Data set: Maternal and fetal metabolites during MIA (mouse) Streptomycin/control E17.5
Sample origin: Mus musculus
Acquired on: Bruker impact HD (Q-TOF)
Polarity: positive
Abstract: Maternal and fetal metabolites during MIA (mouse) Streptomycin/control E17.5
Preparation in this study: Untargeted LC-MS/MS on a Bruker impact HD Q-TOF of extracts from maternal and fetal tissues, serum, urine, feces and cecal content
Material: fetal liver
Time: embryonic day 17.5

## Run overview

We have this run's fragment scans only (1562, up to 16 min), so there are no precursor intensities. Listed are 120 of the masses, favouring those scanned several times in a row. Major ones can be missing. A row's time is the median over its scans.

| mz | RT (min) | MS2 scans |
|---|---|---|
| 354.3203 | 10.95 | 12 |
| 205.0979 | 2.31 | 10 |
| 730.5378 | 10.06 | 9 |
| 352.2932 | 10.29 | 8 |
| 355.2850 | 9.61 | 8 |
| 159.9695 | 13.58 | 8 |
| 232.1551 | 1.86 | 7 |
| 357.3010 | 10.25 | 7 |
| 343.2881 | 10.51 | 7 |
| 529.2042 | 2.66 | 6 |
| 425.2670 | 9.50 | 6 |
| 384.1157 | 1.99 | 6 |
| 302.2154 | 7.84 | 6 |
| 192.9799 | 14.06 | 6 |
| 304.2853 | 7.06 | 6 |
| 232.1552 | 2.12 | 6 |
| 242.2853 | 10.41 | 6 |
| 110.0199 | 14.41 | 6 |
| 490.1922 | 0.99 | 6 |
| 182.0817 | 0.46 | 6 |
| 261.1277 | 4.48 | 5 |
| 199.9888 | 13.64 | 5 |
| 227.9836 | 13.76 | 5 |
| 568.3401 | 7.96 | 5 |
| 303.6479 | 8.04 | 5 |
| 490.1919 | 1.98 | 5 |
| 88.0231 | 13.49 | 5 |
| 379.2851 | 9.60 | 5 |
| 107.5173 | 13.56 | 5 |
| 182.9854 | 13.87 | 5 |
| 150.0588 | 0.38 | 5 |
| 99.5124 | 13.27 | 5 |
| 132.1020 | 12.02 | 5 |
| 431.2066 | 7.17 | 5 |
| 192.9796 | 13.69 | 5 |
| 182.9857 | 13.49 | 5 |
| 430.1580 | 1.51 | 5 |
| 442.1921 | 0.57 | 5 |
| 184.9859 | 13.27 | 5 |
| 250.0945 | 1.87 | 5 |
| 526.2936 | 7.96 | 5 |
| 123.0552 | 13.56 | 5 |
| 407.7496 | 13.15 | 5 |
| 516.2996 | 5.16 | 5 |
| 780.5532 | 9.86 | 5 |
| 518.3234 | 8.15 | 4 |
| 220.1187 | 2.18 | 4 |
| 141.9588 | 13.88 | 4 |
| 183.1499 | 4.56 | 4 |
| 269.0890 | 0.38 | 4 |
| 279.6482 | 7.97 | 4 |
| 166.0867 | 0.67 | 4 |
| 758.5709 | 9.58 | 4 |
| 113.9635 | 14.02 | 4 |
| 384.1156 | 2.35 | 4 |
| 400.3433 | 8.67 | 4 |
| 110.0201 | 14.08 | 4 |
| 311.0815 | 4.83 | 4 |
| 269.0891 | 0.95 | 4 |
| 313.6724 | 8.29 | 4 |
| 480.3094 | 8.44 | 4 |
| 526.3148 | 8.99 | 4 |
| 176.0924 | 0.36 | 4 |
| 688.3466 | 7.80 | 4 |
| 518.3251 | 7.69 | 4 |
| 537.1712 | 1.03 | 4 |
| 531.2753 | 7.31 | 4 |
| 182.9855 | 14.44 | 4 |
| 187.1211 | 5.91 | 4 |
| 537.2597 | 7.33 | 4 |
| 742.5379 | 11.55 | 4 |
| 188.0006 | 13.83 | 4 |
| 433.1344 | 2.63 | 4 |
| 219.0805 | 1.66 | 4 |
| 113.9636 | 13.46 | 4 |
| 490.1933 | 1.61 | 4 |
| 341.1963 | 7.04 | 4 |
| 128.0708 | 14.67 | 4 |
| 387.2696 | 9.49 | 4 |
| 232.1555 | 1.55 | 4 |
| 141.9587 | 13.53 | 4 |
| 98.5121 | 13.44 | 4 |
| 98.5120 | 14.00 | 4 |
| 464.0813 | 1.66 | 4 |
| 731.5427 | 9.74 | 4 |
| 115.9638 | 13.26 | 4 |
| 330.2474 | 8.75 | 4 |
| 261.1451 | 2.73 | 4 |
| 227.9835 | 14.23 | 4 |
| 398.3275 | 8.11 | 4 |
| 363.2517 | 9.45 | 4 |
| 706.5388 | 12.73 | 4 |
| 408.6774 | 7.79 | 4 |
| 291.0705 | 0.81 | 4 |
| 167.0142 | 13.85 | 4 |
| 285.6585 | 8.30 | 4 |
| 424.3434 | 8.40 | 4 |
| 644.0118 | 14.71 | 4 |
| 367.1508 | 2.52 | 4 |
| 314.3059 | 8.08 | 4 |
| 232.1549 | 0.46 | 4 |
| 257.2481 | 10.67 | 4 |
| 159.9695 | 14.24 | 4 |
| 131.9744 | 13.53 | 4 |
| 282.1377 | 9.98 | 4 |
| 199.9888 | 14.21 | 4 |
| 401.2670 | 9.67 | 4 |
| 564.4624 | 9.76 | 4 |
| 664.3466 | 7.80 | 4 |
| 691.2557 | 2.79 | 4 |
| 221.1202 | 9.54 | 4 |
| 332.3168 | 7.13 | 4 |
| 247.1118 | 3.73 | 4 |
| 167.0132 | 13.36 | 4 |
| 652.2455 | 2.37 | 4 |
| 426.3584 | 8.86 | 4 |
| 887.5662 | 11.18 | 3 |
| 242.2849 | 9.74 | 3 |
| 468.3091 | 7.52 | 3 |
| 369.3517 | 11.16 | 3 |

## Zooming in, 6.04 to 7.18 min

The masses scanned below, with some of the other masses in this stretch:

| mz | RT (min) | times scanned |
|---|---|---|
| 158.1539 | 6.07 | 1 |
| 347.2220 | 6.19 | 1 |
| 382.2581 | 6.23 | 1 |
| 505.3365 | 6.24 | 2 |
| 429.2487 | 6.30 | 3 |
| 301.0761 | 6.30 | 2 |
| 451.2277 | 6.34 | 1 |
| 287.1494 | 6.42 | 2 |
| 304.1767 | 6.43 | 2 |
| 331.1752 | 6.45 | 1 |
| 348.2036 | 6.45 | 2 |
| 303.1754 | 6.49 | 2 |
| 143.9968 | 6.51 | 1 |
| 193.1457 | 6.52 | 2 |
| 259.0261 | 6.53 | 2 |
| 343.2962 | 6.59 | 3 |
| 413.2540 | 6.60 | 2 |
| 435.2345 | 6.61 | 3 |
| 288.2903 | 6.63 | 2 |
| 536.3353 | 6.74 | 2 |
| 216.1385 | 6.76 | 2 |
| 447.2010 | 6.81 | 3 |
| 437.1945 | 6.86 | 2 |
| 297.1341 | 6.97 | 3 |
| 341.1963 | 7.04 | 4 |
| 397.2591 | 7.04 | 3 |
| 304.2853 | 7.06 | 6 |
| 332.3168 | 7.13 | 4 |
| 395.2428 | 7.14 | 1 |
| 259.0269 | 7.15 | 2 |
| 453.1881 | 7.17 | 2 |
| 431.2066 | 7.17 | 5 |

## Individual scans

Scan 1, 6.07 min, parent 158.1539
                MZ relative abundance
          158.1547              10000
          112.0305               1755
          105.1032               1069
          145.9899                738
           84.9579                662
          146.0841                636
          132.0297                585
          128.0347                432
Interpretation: Tentative composition C9H20NO+. This scan alone may not settle the call.

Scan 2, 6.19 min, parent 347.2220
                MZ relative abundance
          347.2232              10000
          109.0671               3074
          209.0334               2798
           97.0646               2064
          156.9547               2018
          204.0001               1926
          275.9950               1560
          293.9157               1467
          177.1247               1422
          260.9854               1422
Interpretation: Tentative composition C21H31O4+. Much of the strong signal is not assigned to this ion.

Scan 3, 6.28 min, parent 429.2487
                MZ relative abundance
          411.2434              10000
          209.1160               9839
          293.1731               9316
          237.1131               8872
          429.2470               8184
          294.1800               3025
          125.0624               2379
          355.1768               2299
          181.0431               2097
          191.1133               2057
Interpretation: Composition C22H37O8+; not identified further. This scan alone may not settle the call.

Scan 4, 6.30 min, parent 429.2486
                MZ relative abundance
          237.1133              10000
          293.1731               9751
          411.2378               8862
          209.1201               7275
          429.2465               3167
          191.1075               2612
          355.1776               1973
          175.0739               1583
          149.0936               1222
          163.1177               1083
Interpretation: Tentative composition C22H37O8+.
Annotated peaks:
- 191.1075 = C12H15O2+
- 237.1133 = C13H17O4+ (loss of C9H20O4)
- 355.1776 = C18H27O7+ (loss of C4H10O)
- 411.2378 = C22H35O7+ (loss of H2O)
- 429.2465 = C22H37O8+ precursor

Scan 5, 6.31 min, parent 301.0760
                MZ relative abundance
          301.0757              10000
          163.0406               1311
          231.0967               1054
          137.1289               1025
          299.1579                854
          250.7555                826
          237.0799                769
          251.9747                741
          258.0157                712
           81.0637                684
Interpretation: Tentative composition C18H15NaOP+. Another ion of the same compound would help confirm this.

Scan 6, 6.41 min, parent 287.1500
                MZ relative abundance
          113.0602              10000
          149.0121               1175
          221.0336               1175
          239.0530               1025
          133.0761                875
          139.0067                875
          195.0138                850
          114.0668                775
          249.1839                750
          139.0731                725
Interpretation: Small ions: 133.0761 C8H9N2+, 113.0602 C6H9O2+.

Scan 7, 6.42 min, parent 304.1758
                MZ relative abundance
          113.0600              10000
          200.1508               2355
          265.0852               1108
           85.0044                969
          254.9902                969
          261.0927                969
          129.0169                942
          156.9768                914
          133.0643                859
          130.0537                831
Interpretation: Tentatively C=C(C)C(=O)OCCOCCOCCOC(=O)C(=C)C (C14H22O6, [M+NH4]+). This scan alone may not settle the call.
Annotated peaks:
- 113.0600 = C6H9O2+ (loss of C8H17NO4)
- 133.0643 = C9H9O+
Possible structures for C14H22O6 [M+NH4]+ (probability):
- C=C(C)C(=O)OCCOCCOCCOC(=O)C(=C)C 0.51
- none of these 0.49

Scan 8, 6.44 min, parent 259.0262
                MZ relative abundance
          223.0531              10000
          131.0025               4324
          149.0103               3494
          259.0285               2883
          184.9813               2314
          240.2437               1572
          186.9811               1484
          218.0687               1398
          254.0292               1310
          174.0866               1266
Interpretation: Likely iron adduct ion: FeC9H15O5+. This scan alone may not settle the call.

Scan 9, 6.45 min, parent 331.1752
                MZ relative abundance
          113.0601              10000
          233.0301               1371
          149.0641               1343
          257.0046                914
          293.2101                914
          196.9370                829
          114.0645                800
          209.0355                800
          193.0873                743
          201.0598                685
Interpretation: Small ions: 113.0601 C6H9O2+.

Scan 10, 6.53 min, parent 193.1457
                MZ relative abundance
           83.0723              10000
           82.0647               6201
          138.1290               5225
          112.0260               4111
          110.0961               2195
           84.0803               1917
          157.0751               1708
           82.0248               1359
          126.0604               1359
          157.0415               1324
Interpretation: Small ions: 110.0961 C7H12N+, 84.0803 C5H10N+, 82.0647 C5H8N+.

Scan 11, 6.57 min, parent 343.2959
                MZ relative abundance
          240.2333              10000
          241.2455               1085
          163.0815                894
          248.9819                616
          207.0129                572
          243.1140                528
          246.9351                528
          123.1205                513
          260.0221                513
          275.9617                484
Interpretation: Composition C19H39N2O3+; not identified further.
Annotated peaks:
- 240.2333 = C15H30NO+ (loss of C4H9NO2)

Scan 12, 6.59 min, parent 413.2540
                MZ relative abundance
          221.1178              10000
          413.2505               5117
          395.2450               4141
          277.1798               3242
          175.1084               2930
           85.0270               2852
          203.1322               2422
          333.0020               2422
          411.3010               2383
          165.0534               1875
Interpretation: Mass differences fit H2O to 395.2450.

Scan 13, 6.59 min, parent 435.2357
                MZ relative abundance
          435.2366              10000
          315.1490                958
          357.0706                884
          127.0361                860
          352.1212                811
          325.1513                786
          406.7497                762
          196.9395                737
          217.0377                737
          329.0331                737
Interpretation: Tentative composition C22H36NaO7+. Another ion of the same compound would help confirm this.

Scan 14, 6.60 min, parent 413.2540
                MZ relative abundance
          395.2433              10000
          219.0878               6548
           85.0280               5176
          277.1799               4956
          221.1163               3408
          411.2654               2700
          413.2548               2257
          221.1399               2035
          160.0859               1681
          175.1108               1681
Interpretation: Tentative composition C22H37O7+.

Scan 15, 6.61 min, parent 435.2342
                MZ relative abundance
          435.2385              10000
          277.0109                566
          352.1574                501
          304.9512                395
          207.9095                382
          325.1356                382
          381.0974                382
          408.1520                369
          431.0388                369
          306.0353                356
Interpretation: Tentative composition C22H36NaO7+. Another ion of the same compound would help confirm this.

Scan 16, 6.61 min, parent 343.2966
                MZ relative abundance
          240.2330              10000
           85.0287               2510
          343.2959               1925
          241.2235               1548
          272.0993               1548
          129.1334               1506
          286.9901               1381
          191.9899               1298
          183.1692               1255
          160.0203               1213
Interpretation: Tentative composition C19H39N2O3+.

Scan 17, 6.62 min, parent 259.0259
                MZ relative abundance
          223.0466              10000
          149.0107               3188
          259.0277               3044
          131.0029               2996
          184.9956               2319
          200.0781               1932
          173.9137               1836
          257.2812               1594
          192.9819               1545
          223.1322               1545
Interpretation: Likely iron adduct ion: FeC9H15O5+. This scan alone may not settle the call.

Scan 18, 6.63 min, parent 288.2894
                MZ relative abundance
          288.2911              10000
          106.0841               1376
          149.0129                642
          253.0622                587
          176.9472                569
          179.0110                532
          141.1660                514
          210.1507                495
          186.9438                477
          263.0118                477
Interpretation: Composition C17H38NO2+; not identified further. This scan alone may not settle the call.

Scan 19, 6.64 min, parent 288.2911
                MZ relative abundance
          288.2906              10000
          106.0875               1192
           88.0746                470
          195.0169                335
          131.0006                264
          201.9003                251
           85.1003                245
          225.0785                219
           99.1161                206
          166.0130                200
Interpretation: Composition C17H38NO2+; not identified further. This scan alone may not settle the call.

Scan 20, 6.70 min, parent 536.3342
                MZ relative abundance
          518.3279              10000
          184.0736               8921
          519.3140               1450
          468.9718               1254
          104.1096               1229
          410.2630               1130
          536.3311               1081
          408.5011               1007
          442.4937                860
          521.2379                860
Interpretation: Tentative composition C26H51NO8P+.

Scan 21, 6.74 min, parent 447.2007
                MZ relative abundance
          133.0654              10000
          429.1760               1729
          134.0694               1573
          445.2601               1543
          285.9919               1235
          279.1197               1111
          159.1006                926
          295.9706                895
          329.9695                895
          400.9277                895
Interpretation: Tentative composition C24H31O8+. This scan alone may not settle the call.
Annotated peaks:
- 133.0654 = C9H9O+

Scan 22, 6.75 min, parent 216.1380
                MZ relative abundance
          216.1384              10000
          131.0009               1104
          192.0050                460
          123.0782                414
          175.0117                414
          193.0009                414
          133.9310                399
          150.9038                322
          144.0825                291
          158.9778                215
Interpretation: Tentative composition C14H18NO+. This scan alone may not settle the call.

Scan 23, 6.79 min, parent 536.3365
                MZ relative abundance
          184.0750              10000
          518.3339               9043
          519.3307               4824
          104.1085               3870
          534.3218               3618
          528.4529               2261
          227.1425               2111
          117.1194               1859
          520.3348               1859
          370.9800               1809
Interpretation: Tentative composition C26H51NO8P+. This scan alone may not settle the call.

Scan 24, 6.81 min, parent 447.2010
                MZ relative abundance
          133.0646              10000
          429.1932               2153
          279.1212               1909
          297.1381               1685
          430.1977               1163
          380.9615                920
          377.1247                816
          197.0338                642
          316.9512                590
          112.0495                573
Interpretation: Tentative composition C24H31O8+.
Annotated peaks:
- 133.0646 = C9H9O+
- 377.1247 = C19H21O8+ (loss of C5H10)
- 429.1932 = C24H29O7+ (loss of H2O)
- 430.1977 = C24H30O7+•

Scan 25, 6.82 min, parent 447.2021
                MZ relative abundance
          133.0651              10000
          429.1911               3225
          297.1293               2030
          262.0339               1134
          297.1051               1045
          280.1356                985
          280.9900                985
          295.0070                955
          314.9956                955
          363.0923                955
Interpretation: Tentative composition C24H31O8+.
Annotated peaks:
- 133.0651 = C9H9O+
- 297.1293 = C22H17O+
- 429.1911 = C24H29O7+ (loss of H2O)

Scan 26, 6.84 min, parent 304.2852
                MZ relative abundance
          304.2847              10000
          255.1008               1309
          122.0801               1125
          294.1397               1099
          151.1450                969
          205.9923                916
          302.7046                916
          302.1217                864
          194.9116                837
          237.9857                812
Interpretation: Tentative composition C17H38NO3+. This scan alone may not settle the call.

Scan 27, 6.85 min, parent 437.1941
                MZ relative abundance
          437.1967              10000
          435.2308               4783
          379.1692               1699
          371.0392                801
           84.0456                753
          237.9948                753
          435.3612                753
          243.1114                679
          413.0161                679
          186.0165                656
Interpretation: Tentative composition C24H30NaO6+. Another ion of the same compound would help confirm this.

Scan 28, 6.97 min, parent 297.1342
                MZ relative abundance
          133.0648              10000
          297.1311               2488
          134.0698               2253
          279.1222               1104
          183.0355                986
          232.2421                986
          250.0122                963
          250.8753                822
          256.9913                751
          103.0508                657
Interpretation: Ranked ion formulas (unconfirmed): C15H21O6+, score 0.23. Small ions: 103.0508 C3H7N2O2+.

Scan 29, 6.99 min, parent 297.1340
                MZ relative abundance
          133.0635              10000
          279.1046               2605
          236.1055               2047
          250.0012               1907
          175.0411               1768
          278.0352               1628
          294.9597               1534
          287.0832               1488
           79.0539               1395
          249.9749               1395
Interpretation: Small ions: 79.0539 C6H7+.

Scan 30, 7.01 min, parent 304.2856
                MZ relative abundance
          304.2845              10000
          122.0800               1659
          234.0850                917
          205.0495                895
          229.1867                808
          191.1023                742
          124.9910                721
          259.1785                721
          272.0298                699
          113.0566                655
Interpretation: Tentative composition C17H38NO3+. This scan alone may not settle the call.

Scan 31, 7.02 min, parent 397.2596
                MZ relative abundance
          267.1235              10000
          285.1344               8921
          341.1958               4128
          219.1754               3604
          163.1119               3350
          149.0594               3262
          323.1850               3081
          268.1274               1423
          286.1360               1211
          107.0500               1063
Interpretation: Tentatively CC(C)(C)c1cc(CCC(=O)OCC(CO)(CO)CO)cc(C(C)(C)C)c1O or a related isomer (C22H36O6, [M+H]+).
Annotated peaks:
- 107.0500 = C7H7O+
- 149.0594 = C9H9O2+
- 163.1119 = C11H15O+
- 219.1754 = C15H23O+ (loss of C7H14O5)
- 267.1235 = C14H19O5+ (loss of C8H18O)
- 285.1344 = C14H21O6+ (loss of C8H16)
- 323.1850 = C18H27O5+ (loss of C4H10O)
- 341.1958 = C18H29O6+ (loss of C4H8)
Possible structures for C22H36O6 [M+H]+ (probability):
- CC(C)(C)c1cc(CCC(=O)OCC(CO)(CO)CO)cc(C(C)(C)C)c1O 0.49
- none of these 0.51

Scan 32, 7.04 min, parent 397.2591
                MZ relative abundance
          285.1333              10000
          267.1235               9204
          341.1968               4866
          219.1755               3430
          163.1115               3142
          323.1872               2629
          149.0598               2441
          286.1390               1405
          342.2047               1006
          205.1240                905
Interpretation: Tentatively CC(C)(C)c1cc(CCC(=O)OCC(CO)(CO)CO)cc(C(C)(C)C)c1O or a related isomer (C22H36O6, [M+H]+).
Annotated peaks:
- 149.0598 = C9H9O2+
- 163.1115 = C11H15O+
- 219.1755 = C15H23O+ (loss of C7H14O5)
- 267.1235 = C14H19O5+ (loss of C8H18O)
- 285.1333 = C14H21O6+ (loss of C8H16)
- 323.1872 = C18H27O5+ (loss of C4H10O)
- 341.1968 = C18H29O6+ (loss of C4H8)
- 342.2047 = C18H30O6+•
Possible structures for C22H36O6 [M+H]+ (probability):
- CC(C)(C)c1cc(CCC(=O)OCC(CO)(CO)CO)cc(C(C)(C)C)c1O 0.49
- none of these 0.51

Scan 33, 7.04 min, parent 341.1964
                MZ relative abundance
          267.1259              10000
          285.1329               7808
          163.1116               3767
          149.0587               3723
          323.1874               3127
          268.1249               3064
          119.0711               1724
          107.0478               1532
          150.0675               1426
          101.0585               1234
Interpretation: Mass differences fit H2O to 323.1874. Small ions: 119.0711 C5H11O3+.

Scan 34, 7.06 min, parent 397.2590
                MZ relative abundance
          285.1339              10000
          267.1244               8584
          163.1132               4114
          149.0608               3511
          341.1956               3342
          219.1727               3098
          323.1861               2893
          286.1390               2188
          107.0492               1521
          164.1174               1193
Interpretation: Tentatively CC(C)(C)c1cc(CCC(=O)OCC(CO)(CO)CO)cc(C(C)(C)C)c1O or a related isomer (C22H36O6, [M+H]+).
Annotated peaks:
- 107.0492 = C7H7O+
- 149.0608 = C9H9O2+
- 267.1244 = C14H19O5+ (loss of C8H18O)
- 285.1339 = C14H21O6+ (loss of C8H16)
- 323.1861 = C18H27O5+ (loss of C4H10O)
- 341.1956 = C18H29O6+ (loss of C4H8)
Possible structures for C22H36O6 [M+H]+ (probability):
- CC(C)(C)c1cc(CCC(=O)OCC(CO)(CO)CO)cc(C(C)(C)C)c1O 0.48
- none of these 0.52

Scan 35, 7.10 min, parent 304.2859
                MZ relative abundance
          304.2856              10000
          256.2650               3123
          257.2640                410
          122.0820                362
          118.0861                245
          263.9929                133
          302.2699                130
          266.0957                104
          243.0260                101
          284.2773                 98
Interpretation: Composition C17H38NO3+; not identified further. This scan alone may not settle the call.
Annotated peaks:
- 118.0861 = C5H12NO2+ (loss of C12H26O)
- 122.0820 = C4H12NO3+ (loss of C13H26)
- 256.2650 = C16H34NO+ (loss of CH4O2)
- 304.2856 = C17H38NO3+ precursor

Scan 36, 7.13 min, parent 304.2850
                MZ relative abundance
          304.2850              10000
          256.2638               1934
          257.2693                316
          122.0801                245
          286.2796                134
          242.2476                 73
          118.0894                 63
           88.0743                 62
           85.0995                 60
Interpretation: Composition C17H38NO3+; not identified further. This scan alone may not settle the call.
Annotated peaks:
- 256.2638 = C16H34NO+ (loss of CH4O2)
- 304.2850 = C17H38NO3+ precursor

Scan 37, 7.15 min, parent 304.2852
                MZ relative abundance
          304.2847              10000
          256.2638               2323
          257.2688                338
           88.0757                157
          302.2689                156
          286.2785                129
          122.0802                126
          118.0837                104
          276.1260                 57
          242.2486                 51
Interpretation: Tentatively N,N-bis(2-hydroxyethyl)tridecan-1-amine oxide, CCCCCCCCCCCCC[N+]([O-])(CCO)CCO or a related isomer (C17H37NO3, [M+H]+). Likely class: Organonitrogen compounds.
Annotated peaks:
- 88.0757 = C4H10NO+
- 256.2638 = C16H34NO+ (loss of CH4O2)
- 304.2847 = C17H38NO3+ precursor
Possible structures for C17H37NO3 [M+H]+ (probability):
- N,N-bis(2-hydroxyethyl)tridecan-1-amine oxide, CCCCCCCCCCCCC[N+]([O-])(CCO)CCO 0.40
- none of these 0.60

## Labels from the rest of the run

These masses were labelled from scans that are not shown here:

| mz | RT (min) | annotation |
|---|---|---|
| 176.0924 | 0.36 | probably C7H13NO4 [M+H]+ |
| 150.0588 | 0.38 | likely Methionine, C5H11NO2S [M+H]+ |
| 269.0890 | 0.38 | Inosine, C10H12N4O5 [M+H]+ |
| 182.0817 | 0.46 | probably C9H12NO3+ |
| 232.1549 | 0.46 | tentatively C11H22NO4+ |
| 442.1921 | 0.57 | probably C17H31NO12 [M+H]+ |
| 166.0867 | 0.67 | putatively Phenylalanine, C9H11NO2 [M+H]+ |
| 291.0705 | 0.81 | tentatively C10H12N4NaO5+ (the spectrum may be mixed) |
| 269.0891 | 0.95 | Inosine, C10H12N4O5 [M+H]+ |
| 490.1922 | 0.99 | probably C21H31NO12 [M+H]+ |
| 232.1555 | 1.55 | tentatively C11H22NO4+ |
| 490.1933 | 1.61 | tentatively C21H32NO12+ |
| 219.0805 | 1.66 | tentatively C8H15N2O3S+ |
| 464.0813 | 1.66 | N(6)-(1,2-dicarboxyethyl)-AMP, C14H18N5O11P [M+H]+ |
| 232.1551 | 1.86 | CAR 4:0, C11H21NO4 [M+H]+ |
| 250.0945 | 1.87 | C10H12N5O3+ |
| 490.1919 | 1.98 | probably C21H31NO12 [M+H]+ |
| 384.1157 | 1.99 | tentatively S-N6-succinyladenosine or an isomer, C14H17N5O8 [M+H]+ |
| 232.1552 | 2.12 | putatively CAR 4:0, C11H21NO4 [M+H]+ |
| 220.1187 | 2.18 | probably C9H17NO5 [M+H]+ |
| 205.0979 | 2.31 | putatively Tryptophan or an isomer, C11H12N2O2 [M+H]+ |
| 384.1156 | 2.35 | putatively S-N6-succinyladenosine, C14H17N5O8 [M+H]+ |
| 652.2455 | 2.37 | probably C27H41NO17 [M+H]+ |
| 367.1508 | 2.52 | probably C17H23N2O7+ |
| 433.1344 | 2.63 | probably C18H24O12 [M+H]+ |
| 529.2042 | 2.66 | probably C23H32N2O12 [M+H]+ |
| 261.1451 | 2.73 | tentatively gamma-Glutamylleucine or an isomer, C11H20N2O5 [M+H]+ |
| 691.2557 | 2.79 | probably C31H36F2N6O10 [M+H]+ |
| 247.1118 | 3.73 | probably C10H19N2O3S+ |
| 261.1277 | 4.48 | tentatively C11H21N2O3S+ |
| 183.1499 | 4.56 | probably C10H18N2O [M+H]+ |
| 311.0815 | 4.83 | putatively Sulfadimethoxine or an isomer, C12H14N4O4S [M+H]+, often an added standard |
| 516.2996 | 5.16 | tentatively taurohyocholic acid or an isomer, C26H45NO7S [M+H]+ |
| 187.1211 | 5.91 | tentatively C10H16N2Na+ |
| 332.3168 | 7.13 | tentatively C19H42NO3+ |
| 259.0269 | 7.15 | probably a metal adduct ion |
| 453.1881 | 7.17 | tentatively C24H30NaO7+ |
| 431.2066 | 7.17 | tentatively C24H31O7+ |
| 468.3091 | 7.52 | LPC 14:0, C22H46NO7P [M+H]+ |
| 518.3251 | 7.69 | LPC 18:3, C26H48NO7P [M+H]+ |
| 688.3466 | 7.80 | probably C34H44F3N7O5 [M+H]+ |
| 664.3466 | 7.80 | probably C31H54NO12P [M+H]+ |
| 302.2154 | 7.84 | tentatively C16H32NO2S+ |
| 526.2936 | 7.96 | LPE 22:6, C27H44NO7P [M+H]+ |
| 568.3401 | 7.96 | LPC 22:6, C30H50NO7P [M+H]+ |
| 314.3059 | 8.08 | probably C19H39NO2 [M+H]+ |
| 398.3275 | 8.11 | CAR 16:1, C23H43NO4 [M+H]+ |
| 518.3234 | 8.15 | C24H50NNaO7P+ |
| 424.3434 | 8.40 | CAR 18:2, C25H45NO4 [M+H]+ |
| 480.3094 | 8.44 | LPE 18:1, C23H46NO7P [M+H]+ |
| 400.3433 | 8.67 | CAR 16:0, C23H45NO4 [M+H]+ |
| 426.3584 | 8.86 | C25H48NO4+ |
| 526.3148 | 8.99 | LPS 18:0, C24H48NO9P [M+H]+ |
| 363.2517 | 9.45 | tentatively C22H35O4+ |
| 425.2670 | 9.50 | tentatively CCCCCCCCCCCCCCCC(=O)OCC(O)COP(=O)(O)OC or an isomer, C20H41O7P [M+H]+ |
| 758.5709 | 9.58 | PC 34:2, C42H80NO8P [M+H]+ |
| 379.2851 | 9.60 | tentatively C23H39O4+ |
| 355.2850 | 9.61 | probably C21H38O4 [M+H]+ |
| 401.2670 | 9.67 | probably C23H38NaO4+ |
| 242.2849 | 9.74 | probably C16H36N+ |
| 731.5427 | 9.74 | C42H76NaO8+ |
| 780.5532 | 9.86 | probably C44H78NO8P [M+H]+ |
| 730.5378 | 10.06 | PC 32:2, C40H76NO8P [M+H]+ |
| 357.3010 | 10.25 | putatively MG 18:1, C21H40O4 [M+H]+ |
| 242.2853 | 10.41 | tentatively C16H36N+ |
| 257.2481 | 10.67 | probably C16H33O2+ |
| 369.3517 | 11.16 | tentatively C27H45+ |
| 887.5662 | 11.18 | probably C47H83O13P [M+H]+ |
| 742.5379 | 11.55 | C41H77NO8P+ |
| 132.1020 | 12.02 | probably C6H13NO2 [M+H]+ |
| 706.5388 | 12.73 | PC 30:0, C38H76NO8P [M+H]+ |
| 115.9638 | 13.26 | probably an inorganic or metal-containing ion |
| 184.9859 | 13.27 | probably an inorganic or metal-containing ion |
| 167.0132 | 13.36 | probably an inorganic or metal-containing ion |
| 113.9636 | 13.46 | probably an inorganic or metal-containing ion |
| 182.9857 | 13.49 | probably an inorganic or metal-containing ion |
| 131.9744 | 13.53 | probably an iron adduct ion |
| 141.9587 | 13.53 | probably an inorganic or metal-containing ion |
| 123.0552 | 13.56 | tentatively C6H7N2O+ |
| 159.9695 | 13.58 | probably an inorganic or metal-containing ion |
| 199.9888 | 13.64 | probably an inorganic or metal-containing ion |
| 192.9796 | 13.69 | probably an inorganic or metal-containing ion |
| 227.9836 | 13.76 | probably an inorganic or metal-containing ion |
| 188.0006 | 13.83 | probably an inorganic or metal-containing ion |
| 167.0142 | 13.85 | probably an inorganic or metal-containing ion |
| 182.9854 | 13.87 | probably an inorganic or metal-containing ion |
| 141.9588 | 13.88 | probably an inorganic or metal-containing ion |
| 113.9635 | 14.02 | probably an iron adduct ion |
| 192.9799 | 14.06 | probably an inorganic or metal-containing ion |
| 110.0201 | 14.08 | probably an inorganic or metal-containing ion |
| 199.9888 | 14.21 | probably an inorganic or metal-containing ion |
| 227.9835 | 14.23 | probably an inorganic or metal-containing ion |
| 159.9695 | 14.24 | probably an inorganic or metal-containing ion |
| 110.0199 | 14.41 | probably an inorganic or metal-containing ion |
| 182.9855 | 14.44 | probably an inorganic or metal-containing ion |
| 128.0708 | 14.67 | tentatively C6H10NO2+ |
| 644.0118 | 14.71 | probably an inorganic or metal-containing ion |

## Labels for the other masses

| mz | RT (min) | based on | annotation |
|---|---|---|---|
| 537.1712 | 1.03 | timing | probably [2M+H]+ of the molecule that gives 269.0891 (Inosine) |
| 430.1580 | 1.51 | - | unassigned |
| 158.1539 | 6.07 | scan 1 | tentatively C9H20NO+ |
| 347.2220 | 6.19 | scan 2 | tentatively C21H31O4+ (the spectrum may be mixed) |
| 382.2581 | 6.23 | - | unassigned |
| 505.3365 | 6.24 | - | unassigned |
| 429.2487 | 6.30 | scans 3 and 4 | probably C22H37O8+ |
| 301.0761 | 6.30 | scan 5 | tentatively C18H15NaOP+ |
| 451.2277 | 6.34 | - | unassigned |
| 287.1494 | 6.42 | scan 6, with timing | probably [M+H]+ of the molecule that gives 304.1767 (tentatively C=C(C)C(=O)OCCOCCOCCOC(=O)C(=C)C), usually a lab contaminant |
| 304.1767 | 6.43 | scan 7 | tentatively C=C(C)C(=O)OCCOCCOCCOC(=O)C(=C)C, C14H22O6 [M+NH4]+, usually a lab contaminant |
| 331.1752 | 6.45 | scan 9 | unassigned |
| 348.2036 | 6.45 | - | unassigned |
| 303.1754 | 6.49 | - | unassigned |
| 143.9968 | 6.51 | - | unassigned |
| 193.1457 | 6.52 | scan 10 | unassigned |
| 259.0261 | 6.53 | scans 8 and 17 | probably an iron adduct ion |
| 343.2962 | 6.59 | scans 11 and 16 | C19H39N2O3+ |
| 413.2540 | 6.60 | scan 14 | tentatively C22H37O7+ |
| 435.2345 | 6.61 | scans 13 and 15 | tentatively C22H36NaO7+ |
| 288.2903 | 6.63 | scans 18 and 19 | probably C17H38NO2+ |
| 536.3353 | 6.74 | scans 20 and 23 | tentatively C26H51NO8P+ |
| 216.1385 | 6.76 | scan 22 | tentatively C14H18NO+ |
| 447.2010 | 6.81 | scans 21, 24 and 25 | tentatively C24H31O8+ |
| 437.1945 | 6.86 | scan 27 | tentatively C24H30NaO6+ |
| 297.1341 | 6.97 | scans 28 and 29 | unassigned |
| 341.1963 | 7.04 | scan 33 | unassigned |
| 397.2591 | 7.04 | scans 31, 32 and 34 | tentatively CC(C)(C)c1cc(CCC(=O)OCC(CO)(CO)CO)cc(C(C)(C)C)c1O or an isomer, C22H36O6 [M+H]+, usually a lab contaminant |
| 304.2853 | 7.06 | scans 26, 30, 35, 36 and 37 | tentatively N,N-bis(2-hydroxyethyl)tridecan-1-amine oxide or an isomer, C17H37NO3 [M+H]+, usually a lab contaminant |
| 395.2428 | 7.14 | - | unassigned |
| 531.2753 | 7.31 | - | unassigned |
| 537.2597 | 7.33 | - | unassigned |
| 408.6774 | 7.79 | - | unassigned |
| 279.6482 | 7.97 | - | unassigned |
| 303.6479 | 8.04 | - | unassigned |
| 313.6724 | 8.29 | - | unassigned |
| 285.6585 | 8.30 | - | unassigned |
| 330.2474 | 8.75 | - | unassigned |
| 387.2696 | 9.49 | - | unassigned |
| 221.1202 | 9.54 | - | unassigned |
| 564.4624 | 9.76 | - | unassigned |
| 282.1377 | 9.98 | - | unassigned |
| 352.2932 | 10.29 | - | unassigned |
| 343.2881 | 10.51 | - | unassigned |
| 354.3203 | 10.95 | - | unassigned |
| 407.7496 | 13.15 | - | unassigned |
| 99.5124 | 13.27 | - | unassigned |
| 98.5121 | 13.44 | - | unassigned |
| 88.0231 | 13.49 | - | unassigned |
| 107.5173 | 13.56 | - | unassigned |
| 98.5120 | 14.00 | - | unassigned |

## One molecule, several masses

- At 0.95 min, 2 masses probably come from one molecule, Inosine (C10H12N4O5): 269.0891 [M+H]+ and 537.1712 [2M+H]+.
- At 6.43 min, 2 masses probably come from one molecule, tentatively C=C(C)C(=O)OCCOCCOCCOC(=O)C(=C)C (C14H22O6), usually a lab contaminant: 304.1767 [M+NH4]+ and 287.1494 [M+H]+.